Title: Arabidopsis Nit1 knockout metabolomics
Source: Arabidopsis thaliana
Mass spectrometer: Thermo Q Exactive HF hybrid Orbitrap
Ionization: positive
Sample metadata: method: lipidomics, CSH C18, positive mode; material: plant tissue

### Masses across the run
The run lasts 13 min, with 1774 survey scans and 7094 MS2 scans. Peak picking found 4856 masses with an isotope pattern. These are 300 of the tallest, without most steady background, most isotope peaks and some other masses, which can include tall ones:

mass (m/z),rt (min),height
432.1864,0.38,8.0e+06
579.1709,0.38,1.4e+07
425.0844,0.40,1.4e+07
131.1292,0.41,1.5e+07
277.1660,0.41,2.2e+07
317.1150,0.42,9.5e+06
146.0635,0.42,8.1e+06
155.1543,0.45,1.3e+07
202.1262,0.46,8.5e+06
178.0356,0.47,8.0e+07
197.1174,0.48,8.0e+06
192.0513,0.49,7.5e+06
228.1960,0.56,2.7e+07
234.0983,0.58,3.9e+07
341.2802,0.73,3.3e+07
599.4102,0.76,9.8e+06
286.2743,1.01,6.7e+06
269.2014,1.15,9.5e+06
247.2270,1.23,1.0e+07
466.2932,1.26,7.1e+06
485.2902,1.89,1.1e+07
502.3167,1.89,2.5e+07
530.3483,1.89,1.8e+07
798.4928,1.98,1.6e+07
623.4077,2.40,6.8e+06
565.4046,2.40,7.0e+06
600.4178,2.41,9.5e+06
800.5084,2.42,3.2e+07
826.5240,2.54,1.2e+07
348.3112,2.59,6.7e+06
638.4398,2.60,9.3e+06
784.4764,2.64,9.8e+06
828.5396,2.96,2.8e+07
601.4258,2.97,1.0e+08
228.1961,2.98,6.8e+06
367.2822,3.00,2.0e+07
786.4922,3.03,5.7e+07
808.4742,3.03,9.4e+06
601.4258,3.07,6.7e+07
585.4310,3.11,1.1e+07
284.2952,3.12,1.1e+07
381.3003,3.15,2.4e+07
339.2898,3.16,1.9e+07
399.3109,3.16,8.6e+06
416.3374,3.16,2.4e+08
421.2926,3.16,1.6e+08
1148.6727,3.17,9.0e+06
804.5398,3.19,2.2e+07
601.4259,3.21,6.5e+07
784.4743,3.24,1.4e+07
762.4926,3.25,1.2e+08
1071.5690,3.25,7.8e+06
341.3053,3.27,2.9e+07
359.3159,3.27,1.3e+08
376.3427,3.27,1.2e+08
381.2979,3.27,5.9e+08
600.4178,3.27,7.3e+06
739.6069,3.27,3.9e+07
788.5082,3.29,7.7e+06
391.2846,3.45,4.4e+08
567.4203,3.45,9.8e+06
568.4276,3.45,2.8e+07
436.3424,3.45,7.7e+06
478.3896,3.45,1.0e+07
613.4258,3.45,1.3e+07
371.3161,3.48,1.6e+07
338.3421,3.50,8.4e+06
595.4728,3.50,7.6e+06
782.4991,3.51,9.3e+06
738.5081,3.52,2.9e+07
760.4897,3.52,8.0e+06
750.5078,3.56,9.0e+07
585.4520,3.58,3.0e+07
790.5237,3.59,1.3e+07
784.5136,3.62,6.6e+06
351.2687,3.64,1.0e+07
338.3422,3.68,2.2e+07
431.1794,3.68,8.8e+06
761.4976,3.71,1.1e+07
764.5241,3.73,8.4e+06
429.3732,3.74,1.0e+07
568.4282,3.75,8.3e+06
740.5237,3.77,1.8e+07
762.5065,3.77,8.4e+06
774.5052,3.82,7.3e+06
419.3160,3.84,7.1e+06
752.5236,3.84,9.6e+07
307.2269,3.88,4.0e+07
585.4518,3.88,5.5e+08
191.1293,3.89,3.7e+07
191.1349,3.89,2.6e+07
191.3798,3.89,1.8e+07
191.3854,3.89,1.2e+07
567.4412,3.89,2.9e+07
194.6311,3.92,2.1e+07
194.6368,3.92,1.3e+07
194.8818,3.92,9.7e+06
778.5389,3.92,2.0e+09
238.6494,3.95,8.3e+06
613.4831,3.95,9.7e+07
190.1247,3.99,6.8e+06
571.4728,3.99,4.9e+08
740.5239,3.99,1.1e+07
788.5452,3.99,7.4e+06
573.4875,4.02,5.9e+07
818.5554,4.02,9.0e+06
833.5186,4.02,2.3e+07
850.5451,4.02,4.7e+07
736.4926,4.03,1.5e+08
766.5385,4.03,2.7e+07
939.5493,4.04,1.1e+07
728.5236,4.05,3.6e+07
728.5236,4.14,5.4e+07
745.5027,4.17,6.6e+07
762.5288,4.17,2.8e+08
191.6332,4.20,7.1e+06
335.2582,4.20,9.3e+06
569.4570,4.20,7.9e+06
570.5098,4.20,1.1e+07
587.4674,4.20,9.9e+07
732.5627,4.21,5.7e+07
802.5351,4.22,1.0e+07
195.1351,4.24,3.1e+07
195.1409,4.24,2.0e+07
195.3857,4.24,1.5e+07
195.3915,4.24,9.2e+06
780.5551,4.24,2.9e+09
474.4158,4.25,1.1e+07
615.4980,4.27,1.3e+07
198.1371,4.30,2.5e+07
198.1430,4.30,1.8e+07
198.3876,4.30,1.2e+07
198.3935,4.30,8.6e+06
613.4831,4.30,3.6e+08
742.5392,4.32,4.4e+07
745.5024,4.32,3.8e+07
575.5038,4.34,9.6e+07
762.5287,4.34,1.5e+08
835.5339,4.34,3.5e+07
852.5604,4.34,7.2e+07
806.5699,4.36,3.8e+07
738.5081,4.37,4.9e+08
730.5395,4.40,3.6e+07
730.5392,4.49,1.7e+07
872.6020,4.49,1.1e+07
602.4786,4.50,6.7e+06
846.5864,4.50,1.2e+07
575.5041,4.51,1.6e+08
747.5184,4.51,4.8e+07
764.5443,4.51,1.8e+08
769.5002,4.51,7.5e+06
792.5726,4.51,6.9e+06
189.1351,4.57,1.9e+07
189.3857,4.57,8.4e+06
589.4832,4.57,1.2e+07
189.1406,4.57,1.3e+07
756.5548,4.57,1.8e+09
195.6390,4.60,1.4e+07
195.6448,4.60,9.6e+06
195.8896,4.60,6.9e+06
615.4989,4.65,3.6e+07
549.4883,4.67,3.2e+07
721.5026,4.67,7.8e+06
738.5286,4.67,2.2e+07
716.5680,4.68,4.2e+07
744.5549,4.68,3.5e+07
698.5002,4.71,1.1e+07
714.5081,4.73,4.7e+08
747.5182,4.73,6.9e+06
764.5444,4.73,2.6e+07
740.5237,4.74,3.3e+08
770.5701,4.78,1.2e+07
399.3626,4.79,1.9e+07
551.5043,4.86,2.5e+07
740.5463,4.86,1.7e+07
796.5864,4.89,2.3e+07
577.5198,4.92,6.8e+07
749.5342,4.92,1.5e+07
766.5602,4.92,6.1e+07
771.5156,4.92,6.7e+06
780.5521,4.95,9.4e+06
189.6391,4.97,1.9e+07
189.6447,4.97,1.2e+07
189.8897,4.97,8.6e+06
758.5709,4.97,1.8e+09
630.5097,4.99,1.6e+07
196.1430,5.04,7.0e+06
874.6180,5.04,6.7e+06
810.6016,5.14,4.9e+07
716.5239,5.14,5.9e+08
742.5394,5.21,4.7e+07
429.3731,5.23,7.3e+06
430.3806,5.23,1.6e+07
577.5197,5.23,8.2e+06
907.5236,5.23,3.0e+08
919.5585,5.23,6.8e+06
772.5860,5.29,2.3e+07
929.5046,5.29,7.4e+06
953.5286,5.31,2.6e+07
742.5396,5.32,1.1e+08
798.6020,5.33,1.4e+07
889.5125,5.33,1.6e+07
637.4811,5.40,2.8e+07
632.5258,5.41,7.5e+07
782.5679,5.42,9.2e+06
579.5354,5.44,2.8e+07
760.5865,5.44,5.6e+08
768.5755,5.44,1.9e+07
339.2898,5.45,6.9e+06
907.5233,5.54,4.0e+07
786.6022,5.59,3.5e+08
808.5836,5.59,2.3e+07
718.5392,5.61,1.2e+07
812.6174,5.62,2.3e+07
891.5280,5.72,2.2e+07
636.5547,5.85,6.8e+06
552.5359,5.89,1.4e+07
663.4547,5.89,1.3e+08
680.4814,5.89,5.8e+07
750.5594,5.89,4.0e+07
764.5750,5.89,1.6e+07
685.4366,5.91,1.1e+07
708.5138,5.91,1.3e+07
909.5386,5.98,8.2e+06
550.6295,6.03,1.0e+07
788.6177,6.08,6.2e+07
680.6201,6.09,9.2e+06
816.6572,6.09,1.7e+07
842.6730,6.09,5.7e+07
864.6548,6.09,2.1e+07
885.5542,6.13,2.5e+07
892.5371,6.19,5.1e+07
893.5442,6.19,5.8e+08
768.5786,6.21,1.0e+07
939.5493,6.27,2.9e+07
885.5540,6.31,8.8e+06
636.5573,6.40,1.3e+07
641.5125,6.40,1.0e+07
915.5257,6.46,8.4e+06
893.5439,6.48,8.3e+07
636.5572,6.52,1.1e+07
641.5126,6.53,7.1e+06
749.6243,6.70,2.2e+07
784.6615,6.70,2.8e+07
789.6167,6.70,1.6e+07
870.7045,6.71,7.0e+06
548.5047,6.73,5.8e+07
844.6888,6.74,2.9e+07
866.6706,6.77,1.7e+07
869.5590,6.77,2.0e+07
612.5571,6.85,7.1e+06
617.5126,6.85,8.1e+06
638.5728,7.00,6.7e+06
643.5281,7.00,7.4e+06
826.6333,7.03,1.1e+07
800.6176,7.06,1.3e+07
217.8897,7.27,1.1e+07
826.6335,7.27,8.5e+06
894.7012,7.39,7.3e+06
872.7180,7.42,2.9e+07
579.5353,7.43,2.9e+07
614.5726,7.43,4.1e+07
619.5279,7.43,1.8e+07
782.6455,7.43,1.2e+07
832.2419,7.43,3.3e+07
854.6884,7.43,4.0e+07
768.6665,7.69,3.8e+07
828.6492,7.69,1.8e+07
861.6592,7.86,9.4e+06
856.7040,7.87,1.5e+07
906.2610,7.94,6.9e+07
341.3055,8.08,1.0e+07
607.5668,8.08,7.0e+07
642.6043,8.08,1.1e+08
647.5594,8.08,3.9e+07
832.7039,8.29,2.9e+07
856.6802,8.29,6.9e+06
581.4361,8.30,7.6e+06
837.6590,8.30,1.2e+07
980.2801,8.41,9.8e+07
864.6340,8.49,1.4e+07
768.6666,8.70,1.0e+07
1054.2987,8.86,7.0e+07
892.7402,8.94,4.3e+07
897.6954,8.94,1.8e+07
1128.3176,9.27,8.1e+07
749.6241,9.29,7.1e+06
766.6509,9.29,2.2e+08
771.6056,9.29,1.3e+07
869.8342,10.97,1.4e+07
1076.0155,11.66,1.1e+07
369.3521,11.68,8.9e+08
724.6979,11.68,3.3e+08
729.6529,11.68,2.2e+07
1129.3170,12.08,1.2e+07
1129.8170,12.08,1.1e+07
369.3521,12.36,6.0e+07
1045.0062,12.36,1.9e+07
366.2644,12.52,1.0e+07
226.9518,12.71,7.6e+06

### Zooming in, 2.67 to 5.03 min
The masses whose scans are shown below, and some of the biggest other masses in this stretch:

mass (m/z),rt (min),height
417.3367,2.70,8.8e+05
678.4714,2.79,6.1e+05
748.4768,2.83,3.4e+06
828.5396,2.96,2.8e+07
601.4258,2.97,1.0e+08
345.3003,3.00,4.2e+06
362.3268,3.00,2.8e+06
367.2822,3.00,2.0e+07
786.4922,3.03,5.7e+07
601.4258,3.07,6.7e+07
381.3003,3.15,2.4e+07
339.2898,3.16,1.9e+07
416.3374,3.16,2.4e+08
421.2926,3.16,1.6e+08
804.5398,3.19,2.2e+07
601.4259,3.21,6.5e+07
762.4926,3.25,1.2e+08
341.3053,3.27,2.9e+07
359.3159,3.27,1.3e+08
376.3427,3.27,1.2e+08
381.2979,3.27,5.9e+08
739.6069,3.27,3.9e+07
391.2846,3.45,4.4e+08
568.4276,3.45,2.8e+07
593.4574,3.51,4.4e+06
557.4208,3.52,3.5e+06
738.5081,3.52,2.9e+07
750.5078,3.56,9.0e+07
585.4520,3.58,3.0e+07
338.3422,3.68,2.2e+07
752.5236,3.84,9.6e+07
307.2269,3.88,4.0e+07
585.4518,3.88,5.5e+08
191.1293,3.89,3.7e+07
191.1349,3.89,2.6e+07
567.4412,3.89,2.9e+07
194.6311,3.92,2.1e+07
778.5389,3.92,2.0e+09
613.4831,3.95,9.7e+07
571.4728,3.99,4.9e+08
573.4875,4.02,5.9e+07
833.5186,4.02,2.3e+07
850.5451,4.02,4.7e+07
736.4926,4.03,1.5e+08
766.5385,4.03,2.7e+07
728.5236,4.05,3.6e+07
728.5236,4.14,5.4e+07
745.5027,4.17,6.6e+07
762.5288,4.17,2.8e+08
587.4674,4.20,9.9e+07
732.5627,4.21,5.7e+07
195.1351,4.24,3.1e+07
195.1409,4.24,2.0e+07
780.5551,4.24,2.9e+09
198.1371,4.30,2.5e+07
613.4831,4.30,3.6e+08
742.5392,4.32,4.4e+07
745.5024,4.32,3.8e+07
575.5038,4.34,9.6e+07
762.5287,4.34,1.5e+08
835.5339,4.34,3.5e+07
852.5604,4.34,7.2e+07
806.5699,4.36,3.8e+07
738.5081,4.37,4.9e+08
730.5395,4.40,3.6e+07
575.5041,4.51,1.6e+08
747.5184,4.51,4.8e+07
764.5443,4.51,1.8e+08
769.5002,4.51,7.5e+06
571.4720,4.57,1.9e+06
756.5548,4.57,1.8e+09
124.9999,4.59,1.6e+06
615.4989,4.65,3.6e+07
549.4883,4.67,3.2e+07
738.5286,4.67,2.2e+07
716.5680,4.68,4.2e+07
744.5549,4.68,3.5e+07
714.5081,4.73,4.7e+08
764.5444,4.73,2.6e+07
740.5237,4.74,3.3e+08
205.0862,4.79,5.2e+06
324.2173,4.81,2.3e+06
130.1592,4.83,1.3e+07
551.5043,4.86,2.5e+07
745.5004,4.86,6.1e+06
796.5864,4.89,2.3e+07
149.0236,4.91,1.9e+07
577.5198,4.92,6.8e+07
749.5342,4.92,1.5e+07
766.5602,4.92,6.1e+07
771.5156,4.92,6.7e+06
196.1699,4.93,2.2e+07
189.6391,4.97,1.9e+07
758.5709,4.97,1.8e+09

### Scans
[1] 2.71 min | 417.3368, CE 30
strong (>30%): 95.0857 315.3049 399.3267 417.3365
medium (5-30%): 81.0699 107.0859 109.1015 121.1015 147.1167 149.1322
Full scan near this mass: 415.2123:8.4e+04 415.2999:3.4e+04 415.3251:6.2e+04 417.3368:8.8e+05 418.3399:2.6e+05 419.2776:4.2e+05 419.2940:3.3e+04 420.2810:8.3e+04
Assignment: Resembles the [M+H-H2O]+ spectrum of 7alpha-Hydroxycholesterol (CC(C)CCCC(C)C1CCC2C3C(O)C=C4CC(O)CCC4(C)C3CCC12C, m/z 385.3465); the precursor differs by +O2. (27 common, 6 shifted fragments) Ion formula C27H45O3+. The scaffold is a hypothesis.
Peak formulas, by exact mass:
81.0699 C6H9+
95.0857 C7H11+
107.0859 C8H11+
109.1015 C8H13+
121.1015 C9H13+
147.1167 C11H15+
149.1322 C11H17+
399.3267 C27H43O2+
417.3365 precursor

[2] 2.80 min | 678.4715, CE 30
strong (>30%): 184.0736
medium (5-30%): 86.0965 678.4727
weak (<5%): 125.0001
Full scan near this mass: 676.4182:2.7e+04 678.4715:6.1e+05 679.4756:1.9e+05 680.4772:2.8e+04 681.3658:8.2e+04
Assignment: The ion is C35H69NO9P+. Likely class: Glycerophospholipids.
Peak formulas, by exact mass:
86.0965 C5H12N+
184.0736 C5H15NO4P+
678.4727 precursor

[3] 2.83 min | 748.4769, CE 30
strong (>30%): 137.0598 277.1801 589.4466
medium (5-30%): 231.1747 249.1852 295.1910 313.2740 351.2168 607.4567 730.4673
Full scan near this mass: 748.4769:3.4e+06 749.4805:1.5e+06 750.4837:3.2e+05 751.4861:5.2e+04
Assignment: Ion formula probably C38H71NO11P+.
Peak formulas, by exact mass:
137.0598 C8H9O2+
231.1747 C16H23O+
249.1852 C16H25O2+
277.1801 C17H25O3+
295.1910 C17H27O4+
313.2740 C19H37O3+
351.2168 C20H31O5+
589.4466 C36H61O6+
607.4567 C36H63O7+
730.4673 C38H69NO10P+

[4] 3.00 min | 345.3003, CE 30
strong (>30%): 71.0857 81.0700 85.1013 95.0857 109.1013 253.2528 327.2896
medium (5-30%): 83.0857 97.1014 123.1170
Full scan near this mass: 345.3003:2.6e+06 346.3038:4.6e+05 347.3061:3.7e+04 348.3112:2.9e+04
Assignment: Probably MG 17:0, C20H40O4, as [M+H]+.
Peak formulas, by exact mass:
71.0857 C5H11+
81.0700 C6H9+
83.0857 C6H11+
85.1013 C6H13+
95.0857 C7H11+
97.1014 C7H13+
109.1013 C8H13+
123.1170 C9H15+
253.2528 C17H33O+
327.2896 C20H39O3+

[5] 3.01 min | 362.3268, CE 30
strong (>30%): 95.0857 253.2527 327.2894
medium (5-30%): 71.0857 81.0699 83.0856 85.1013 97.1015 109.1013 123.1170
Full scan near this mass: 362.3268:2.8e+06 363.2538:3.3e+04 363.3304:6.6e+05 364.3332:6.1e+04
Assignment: Elutes with scan 4, and together they fit one molecule, C20H40O4, as [M+H]+ there and [M+NH4]+ here. [M+NH4]+ of C20H40O4. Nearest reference: MG 17:0; the fit is partial. Belongs to monoacylglycerol.
Peak formulas, by exact mass:
71.0857 C5H11+
81.0699 C6H9+
83.0856 C6H11+
85.1013 C6H13+
95.0857 C7H11+
123.1170 C9H15+
327.2894 C20H39O3+

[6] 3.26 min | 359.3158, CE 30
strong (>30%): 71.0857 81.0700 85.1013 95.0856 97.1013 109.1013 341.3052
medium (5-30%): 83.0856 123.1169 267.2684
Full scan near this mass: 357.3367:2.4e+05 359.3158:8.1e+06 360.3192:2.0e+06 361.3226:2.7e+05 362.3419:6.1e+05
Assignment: [M+H]+ of C21H42O4. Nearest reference: MG 18:0; the fit is partial. (monoacylglycerol).
Peak formulas, by exact mass:
71.0857 C5H11+
81.0700 C6H9+
83.0856 C6H11+
85.1013 C6H13+
95.0856 C7H11+
97.1013 C7H13+
109.1013 C8H13+
123.1169 C9H15+
267.2684 C18H35O+
341.3052 C21H41O3+

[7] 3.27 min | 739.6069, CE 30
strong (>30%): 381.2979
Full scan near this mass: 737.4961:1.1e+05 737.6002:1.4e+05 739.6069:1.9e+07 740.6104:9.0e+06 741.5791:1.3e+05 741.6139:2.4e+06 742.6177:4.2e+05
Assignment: Comes out with scan 6, and together they fit one molecule, C21H42O4, as [M+H]+ there and [2M+Na]+ here. So this ion is probably C42H84NaO8+.
Peak formulas, by exact mass:
381.2979 C21H42NaO4+

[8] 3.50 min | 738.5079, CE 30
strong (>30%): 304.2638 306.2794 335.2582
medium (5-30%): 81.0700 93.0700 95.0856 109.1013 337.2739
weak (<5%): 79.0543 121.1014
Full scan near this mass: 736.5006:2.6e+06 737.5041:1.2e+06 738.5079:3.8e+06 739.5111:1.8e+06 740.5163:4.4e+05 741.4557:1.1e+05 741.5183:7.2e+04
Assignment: Likely formula C41H72NO8P ([M+H]+, ion C41H73NO8P+). Likely class: Glycerophospholipids.
Peak formulas, by exact mass:
79.0543 C6H7+
81.0700 C6H9+
93.0700 C7H9+
95.0856 C7H11+
109.1013 C8H13+
121.1014 C9H13+
304.2638 C20H34NO+
306.2794 C20H36NO+
335.2582 C21H35O3+
337.2739 C21H37O3+

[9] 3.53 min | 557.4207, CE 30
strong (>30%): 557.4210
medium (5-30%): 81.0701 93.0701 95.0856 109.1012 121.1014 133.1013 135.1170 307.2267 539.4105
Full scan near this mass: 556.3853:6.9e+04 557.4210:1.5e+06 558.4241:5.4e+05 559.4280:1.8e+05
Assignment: The ion is C35H57O5+.
Peak formulas, by exact mass:
81.0701 C6H9+
93.0701 C7H9+
95.0856 C7H11+
109.1012 C8H13+
121.1014 C9H13+
133.1013 C10H13+
135.1170 C10H15+
307.2267 C19H31O3+
539.4105 C35H55O4+
557.4210 precursor

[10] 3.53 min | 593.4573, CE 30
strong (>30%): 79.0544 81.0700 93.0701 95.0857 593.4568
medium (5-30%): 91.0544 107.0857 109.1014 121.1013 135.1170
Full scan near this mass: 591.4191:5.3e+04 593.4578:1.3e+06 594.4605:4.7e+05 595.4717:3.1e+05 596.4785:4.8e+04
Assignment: The ion is C39H61O4+.
Peak formulas, by exact mass:
79.0544 C6H7+
81.0700 C6H9+
91.0544 C7H7+
93.0701 C7H9+
95.0857 C7H11+
107.0857 C8H11+
109.1014 C8H13+
121.1013 C9H13+
135.1170 C10H15+
593.4568 precursor

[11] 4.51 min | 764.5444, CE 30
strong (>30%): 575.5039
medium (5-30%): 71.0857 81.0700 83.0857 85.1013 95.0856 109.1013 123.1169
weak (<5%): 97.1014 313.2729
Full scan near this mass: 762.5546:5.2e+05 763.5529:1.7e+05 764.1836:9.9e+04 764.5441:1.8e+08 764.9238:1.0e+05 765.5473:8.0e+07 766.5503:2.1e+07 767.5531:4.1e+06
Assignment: Lipid: PG 34:2 (C40H75O10P, [M+NH4]+).
Peak formulas, by exact mass:
71.0857 C5H11+
81.0700 C6H9+
83.0857 C6H11+
85.1013 C6H13+
95.0856 C7H11+
109.1013 C8H13+
123.1169 C9H15+
575.5039 C37H67O4+

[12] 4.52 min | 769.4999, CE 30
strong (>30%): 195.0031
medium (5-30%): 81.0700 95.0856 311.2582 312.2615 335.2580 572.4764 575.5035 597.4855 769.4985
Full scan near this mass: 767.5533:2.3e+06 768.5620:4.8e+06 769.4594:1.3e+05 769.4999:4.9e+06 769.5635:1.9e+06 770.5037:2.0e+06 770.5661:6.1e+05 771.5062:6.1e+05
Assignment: Appears at about the same time as scan 11, and the two masses fit one molecule, C40H75O10P, as [M+NH4]+ there and [M+Na]+ here. That would make the ion C40H75NaO10P+.
Peak formulas, by exact mass:
81.0700 C6H9+
95.0856 C7H11+
195.0031 C3H9NaO6P+
311.2582 C19H35O3+
335.2580 C21H35O3+
575.5035 C37H67O4+
769.4985 precursor

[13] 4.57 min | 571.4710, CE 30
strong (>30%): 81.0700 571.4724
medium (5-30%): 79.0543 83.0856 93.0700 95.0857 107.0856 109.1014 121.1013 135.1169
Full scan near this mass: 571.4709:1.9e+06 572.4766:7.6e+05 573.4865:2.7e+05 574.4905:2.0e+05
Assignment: The ion is C35H64NaO4+. This ion alone may not settle the call.
Peak formulas, by exact mass:
79.0543 C6H7+
81.0700 C6H9+
83.0856 C6H11+
93.0700 C7H9+
95.0857 C7H11+
107.0856 C8H11+
109.1014 C8H13+
121.1013 C9H13+
135.1169 C10H15+
571.4724 precursor

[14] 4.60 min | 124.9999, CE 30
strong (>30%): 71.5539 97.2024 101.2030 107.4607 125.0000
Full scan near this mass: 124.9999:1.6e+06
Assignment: The ion is C2H6O4P+. May be an in-source fragment.

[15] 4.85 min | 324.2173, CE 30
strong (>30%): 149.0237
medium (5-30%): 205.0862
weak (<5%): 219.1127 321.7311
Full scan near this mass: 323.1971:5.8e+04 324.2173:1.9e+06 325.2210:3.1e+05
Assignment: The ion is C18H30NO4+. Likely class: Benzene and substituted derivatives. May be an in-source fragment.
Peak formulas, by exact mass:
149.0237 C8H5O3+

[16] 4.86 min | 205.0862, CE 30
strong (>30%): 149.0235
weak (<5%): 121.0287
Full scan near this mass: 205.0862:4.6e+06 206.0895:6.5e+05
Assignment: The ion is C12H13O3+. May be an in-source fragment.
Peak formulas, by exact mass:
149.0235 C8H5O3+

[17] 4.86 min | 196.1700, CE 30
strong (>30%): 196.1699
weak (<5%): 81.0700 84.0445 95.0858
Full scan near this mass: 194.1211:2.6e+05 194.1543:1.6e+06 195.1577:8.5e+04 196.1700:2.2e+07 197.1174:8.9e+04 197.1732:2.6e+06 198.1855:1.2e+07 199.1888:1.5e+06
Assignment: The ion is C12H22NO+.
Peak formulas, by exact mass:
81.0700 C6H9+
84.0445 C4H6NO+
95.0858 C7H11+
196.1699 precursor

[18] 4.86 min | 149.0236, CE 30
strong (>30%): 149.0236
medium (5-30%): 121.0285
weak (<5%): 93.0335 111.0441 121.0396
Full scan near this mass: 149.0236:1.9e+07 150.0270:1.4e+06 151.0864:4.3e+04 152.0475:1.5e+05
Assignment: The ion is C8H5O3+.
Peak formulas, by exact mass:
93.0335 C6H5O+
121.0285 C7H5O2+
149.0236 precursor

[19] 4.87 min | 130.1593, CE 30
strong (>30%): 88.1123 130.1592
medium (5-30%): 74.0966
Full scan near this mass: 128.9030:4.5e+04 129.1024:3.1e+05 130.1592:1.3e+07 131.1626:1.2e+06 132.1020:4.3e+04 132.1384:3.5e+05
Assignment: The ion is C8H20N+. Likely class: Organonitrogen compounds.
Peak formulas, by exact mass:
74.0966 C4H12N+
88.1123 C5H14N+
130.1592 precursor

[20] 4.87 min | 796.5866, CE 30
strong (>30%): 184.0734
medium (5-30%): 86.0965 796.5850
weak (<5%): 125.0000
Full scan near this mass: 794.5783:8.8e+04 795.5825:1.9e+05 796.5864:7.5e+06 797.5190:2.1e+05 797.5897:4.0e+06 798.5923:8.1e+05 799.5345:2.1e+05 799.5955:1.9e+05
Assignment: Ion formula probably C45H83NO8P+.
Peak formulas, by exact mass:
86.0965 C5H12N+
125.0000 C2H6O4P+
184.0734 C5H15NO4P+
796.5850 precursor

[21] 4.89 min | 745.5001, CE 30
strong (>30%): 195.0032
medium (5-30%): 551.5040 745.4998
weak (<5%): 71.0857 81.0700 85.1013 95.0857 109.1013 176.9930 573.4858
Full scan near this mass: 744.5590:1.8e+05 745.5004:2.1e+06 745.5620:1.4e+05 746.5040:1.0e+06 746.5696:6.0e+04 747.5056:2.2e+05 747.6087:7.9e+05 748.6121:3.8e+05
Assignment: Likely formula C38H75O10P ([M+Na]+, ion C38H75NaO10P+). Likely class: Glycerophospholipids.
Peak formulas, by exact mass:
71.0857 C5H11+
195.0032 C3H9NaO6P+
551.5040 C35H67O4+
573.4858 C35H66NaO4+
745.4998 precursor

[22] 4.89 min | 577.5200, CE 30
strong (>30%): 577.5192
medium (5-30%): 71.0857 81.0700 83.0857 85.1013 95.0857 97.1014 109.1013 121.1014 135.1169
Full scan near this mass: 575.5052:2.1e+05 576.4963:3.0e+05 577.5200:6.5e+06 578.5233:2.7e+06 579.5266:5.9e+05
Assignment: The ion is C37H69O4+. Likely class: Glycerolipids.
Peak formulas, by exact mass:
71.0857 C5H11+
81.0700 C6H9+
83.0857 C6H11+
85.1013 C6H13+
95.0857 C7H11+
97.1014 C7H13+
109.1013 C8H13+
121.1014 C9H13+
135.1169 C10H15+
577.5192 precursor

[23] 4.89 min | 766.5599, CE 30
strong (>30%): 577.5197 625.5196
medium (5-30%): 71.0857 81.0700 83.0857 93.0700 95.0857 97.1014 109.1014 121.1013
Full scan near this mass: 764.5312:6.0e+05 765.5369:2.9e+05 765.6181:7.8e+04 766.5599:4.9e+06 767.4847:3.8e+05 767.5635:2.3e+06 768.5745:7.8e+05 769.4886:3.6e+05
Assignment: The ion is C40H81NO10P+. Likely class: Glycerophospholipids.
Peak formulas, by exact mass:
71.0857 C5H11+
81.0700 C6H9+
83.0857 C6H11+
93.0700 C7H9+
95.0857 C7H11+
97.1014 C7H13+
109.1014 C8H13+
121.1013 C9H13+
577.5197 C37H69O4+

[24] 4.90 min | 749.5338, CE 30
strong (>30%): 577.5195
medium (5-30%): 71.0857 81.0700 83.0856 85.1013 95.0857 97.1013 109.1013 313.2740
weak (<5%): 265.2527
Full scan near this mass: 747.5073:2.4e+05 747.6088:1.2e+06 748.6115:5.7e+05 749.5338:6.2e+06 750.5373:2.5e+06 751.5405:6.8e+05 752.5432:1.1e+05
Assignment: Appears at about the same time as scan 23, and the two masses fit one molecule, C40H77O10P, as [M+NH4]+ there and [M+H]+ here. That would make the ion C40H78O10P+.
Peak formulas, by exact mass:
71.0857 C5H11+
81.0700 C6H9+
83.0856 C6H11+
85.1013 C6H13+
95.0857 C7H11+
97.1013 C7H13+
109.1013 C8H13+
265.2527 C18H33O+
313.2740 C19H37O3+
577.5195 C37H69O4+

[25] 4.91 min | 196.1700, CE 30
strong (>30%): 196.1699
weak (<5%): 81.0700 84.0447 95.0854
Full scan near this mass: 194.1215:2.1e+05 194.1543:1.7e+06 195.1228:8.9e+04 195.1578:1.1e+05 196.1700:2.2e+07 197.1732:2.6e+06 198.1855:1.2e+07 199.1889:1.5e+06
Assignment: The ion is C12H22NO+.
Peak formulas, by exact mass:
81.0700 C6H9+
84.0447 C4H6NO+
95.0854 C7H11+
196.1699 precursor

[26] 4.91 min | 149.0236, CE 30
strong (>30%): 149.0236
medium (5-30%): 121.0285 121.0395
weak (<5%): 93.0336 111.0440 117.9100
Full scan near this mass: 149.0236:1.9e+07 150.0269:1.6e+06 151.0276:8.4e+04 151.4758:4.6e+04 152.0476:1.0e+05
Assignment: The ion is C8H5O3+.
Peak formulas, by exact mass:
93.0336 C6H5O+
121.0285 C7H5O2+
149.0236 precursor

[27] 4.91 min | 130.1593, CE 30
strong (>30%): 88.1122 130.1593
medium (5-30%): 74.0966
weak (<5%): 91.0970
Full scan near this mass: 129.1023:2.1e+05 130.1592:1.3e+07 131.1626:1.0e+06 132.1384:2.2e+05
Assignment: The ion is C8H20N+. Likely class: Organonitrogen compounds.
Peak formulas, by exact mass:
74.0966 C4H12N+
88.1122 C5H14N+
130.1593 precursor

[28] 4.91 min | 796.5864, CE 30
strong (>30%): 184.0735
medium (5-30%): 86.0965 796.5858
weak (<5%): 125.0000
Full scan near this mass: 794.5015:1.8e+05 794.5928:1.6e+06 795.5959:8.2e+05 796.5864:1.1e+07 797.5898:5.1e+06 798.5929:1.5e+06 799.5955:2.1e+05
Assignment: Ion formula probably C45H83NO8P+.
Peak formulas, by exact mass:
86.0965 C5H12N+
125.0000 C2H6O4P+
184.0735 C5H15NO4P+
796.5858 precursor

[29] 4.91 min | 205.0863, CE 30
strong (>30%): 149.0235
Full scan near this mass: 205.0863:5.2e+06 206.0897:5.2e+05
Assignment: The ion is C12H13O3+. May be an in-source fragment.
Peak formulas, by exact mass:
149.0235 C8H5O3+

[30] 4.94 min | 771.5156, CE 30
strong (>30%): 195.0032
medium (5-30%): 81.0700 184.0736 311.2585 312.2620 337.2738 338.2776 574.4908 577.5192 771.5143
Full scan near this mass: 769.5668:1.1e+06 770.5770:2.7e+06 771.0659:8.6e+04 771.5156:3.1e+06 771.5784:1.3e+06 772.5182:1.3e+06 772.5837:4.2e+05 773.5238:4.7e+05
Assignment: Elutes with scan 24, and the two masses fit one molecule, C40H77O10P, as [M+H]+ there and [M+Na]+ here. That would make the ion C40H77NaO10P+.
Peak formulas, by exact mass:
81.0700 C6H9+
195.0032 C3H9NaO6P+
311.2585 C19H35O3+
337.2738 C21H37O3+
577.5192 C37H69O4+
771.5143 precursor

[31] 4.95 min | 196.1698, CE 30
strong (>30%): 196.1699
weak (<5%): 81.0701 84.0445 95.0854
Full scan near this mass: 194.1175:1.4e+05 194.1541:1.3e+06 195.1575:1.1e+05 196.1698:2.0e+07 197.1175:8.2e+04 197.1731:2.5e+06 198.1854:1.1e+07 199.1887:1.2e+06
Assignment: The ion is C12H22NO+.
Peak formulas, by exact mass:
81.0701 C6H9+
84.0445 C4H6NO+
95.0854 C7H11+
196.1699 precursor

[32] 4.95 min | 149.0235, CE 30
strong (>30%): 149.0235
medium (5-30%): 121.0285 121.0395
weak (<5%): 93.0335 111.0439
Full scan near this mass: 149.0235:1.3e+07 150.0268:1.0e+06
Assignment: The ion is C8H5O3+.
Peak formulas, by exact mass:
93.0335 C6H5O+
121.0285 C7H5O2+
149.0235 precursor

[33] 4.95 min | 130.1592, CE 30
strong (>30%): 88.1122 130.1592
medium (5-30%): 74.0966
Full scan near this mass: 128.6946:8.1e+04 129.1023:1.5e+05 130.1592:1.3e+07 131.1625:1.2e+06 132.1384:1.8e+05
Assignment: The ion is C8H20N+. Likely class: Organonitrogen compounds.
Peak formulas, by exact mass:
74.0966 C4H12N+
88.1122 C5H14N+
130.1592 precursor

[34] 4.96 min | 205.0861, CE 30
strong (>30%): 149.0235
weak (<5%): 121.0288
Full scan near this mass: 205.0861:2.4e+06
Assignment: The ion is C12H13O3+.
Peak formulas, by exact mass:
149.0235 C8H5O3+

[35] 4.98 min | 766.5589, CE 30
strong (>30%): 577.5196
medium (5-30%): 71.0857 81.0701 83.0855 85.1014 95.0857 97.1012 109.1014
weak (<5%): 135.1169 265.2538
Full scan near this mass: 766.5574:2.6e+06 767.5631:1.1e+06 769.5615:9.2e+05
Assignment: Comes out with scan 24, and the two masses fit one molecule, C40H77O10P, as [M+H]+ there and [M+NH4]+ here. [M+NH4]+ of PG 34:1, C40H77O10P (rule-based lipid annotation).
Peak formulas, by exact mass:
71.0857 C5H11+
81.0701 C6H9+
83.0855 C6H11+
85.1014 C6H13+
95.0857 C7H11+
97.1012 C7H13+
109.1014 C8H13+
135.1169 C10H15+
265.2538 C18H33O+
577.5196 C37H69O4+

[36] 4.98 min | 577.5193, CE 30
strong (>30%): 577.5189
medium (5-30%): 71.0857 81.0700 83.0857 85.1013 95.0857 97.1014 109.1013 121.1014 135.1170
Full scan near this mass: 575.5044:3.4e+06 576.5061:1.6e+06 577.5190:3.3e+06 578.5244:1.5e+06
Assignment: Elutes with scan 35, which has this ion among its fragments, so it may be a piece broken off in the ion source. Without that clue: The ion is C37H69O4+. Likely class: Glycerolipids.
Peak formulas, by exact mass:
71.0857 C5H11+
81.0700 C6H9+
83.0857 C6H11+
85.1013 C6H13+
95.0857 C7H11+
97.1014 C7H13+
109.1013 C8H13+
121.1014 C9H13+
135.1170 C10H15+
577.5189 precursor

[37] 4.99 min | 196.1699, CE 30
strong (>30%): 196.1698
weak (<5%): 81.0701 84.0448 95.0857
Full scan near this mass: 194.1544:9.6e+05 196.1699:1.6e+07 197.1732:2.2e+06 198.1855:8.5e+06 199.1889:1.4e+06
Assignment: The ion is C12H22NO+.
Peak formulas, by exact mass:
81.0701 C6H9+
84.0448 C4H6NO+
95.0857 C7H11+
196.1698 precursor

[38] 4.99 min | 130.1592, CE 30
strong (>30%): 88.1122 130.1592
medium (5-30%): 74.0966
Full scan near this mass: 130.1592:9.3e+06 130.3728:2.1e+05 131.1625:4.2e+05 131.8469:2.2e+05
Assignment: The ion is C8H20N+. Likely class: Organonitrogen compounds.
Peak formulas, by exact mass:
74.0966 C4H12N+
88.1122 C5H14N+
130.1592 precursor

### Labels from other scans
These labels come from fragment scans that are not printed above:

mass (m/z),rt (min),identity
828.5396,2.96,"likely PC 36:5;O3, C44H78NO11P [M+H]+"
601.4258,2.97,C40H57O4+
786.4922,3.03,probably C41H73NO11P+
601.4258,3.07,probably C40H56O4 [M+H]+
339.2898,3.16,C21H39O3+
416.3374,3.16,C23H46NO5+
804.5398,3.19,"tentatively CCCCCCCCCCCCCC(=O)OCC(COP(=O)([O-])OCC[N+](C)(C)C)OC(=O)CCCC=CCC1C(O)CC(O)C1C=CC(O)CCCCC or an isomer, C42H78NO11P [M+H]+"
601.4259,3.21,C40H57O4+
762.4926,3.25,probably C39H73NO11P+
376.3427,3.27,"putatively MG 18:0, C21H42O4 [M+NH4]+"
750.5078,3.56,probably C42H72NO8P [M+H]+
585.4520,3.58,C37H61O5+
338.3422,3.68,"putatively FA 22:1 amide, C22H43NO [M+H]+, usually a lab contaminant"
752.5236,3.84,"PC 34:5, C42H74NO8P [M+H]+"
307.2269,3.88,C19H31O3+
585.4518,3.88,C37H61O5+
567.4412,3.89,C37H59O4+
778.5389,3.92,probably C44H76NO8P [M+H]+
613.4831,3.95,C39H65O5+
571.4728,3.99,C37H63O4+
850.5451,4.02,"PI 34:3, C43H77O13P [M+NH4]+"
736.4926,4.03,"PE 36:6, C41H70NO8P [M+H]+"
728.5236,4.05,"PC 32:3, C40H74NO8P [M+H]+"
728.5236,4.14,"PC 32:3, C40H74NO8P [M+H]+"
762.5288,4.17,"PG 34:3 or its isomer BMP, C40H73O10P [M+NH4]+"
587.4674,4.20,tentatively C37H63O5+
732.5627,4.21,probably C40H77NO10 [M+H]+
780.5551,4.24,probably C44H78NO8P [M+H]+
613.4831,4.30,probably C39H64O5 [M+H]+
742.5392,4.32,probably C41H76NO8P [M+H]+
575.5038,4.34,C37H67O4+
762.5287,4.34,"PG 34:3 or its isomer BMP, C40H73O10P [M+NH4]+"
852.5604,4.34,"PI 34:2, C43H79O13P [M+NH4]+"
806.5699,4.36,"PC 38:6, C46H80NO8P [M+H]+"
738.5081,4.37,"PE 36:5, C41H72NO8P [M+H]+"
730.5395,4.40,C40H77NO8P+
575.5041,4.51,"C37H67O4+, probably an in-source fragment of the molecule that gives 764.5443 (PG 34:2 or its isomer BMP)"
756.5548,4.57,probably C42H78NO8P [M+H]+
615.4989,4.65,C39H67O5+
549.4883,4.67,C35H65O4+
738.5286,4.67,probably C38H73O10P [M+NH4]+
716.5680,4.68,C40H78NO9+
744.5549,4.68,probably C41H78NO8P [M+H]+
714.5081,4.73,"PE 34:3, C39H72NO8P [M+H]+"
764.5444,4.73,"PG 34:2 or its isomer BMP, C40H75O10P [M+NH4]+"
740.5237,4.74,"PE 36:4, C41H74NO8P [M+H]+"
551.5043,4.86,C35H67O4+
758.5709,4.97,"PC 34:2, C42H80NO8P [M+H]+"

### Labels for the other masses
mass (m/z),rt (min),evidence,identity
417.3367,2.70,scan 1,C27H45O3+
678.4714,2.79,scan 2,C35H69NO9P+
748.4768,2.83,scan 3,tentatively C38H71NO11P+
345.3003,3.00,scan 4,"likely MG 17:0, C20H40O4 [M+H]+"
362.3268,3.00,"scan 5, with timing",probably [M+NH4]+ of the molecule that gives 345.3003 (likely MG 17:0)
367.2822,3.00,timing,probably [M+Na]+ of the molecule that gives 345.3003 (likely MG 17:0)
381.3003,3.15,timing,probably [M+H-H2O]+ of the molecule that gives 416.3374 (C23H42O5)
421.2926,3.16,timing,probably [M+Na]+ of the molecule that gives 416.3374 (C23H42O5)
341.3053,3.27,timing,probably [M+H-H2O]+ of the molecule that gives 376.3427 (putatively MG 18:0)
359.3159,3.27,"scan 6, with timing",probably [M+H]+ of the molecule that gives 376.3427 (putatively MG 18:0)
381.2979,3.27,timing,probably [M+Na]+ of the molecule that gives 376.3427 (putatively MG 18:0)
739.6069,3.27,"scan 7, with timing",probably [2M+Na]+ of the molecule that gives 376.3427 (putatively MG 18:0)
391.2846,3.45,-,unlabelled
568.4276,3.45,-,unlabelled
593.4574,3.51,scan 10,C39H61O4+
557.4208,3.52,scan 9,C35H57O5+
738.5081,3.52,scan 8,probably C41H72NO8P [M+H]+
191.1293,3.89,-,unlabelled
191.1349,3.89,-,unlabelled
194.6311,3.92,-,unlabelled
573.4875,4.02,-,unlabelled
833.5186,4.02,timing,probably [M+H]+ of the molecule that gives 850.5451 (PI 34:3)
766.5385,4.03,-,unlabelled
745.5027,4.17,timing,probably [M+H]+ of the molecule that gives 762.5288 (PG 34:3 or its isomer BMP)
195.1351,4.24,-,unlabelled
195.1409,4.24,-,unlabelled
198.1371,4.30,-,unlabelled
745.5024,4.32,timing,probably [M+H]+ of the molecule that gives 762.5287 (PG 34:3 or its isomer BMP)
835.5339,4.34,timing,probably [M+H]+ of the molecule that gives 852.5604 (PI 34:2)
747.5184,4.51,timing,probably [M+H]+ of the molecule that gives 764.5443 (PG 34:2 or its isomer BMP)
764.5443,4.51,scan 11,"PG 34:2 or its isomer BMP, C40H75O10P [M+NH4]+"
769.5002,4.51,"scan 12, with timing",probably [M+Na]+ of the molecule that gives 764.5443 (PG 34:2 or its isomer BMP)
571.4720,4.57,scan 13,probably C35H64NaO4+
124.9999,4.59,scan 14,probably C2H6O4P+
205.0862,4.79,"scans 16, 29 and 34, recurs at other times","C12H13O3+ (perhaps background, or a peak's tail)"
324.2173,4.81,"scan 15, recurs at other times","C18H30NO4+ (perhaps background, or a peak's tail)"
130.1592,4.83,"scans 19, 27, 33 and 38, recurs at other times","C8H20N+ (perhaps background, or a peak's tail)"
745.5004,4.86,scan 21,probably C38H75O10P [M+Na]+
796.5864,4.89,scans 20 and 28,tentatively C45H83NO8P+
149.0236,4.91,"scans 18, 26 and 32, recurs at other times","C8H5O3+ (perhaps background, or a peak's tail)"
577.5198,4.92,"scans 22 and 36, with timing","C37H69O4+, probably an in-source fragment of the molecule that gives 766.5602 (PG 34:1 or its isomer BMP)"
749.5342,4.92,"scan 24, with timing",probably [M+H]+ of the molecule that gives 766.5602 (PG 34:1 or its isomer BMP)
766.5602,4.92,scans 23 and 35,"PG 34:1 or its isomer BMP, C40H77O10P [M+NH4]+"
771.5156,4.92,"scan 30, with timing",probably [M+Na]+ of the molecule that gives 766.5602 (PG 34:1 or its isomer BMP)
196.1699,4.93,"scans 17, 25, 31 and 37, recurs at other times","C12H22NO+ (perhaps background, or a peak's tail)"
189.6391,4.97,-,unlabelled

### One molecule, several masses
- At 3.00 min, 3 masses probably come from one molecule, likely MG 17:0 (C20H40O4): 345.3003 [M+H]+, 367.2822 [M+Na]+ and 362.3268 [M+NH4]+.
- At 3.16 min, 3 masses probably come from one molecule, C23H42O5: 416.3374 [M+NH4]+, 421.2926 [M+Na]+ and 381.3003 [M+H-H2O]+.
- At 3.27 min, 5 masses probably come from one molecule, putatively MG 18:0 (C21H42O4): 376.3427 [M+NH4]+, 359.3159 [M+H]+, 381.2979 [M+Na]+, 341.3053 [M+H-H2O]+ and 739.6069 [2M+Na]+.
- At 4.02 min, 2 masses probably come from one molecule, PI 34:3 (C43H77O13P): 850.5451 [M+NH4]+ and 833.5186 [M+H]+.
- At 4.17 min, 2 masses probably come from one molecule, PG 34:3 or its isomer BMP (C40H73O10P): 762.5288 [M+NH4]+ and 745.5027 [M+H]+.
- At 4.34 min, 2 masses probably come from one molecule, PG 34:3 or its isomer BMP (C40H73O10P): 762.5287 [M+NH4]+ and 745.5024 [M+H]+.
- At 4.34 min, 2 masses probably come from one molecule, PI 34:2 (C43H79O13P): 852.5604 [M+NH4]+ and 835.5339 [M+H]+.
- At 4.51 min, 4 masses probably come from one molecule, PG 34:2 or its isomer BMP (C40H75O10P): 764.5443 [M+NH4]+, 747.5184 [M+H]+, 769.5002 [M+Na]+ and 575.5041 fragment.
- At 4.92 min, 4 masses probably come from one molecule, PG 34:1 or its isomer BMP (C40H77O10P): 766.5602 [M+NH4]+, 749.5342 [M+H]+, 771.5156 [M+Na]+ and 577.5198 fragment.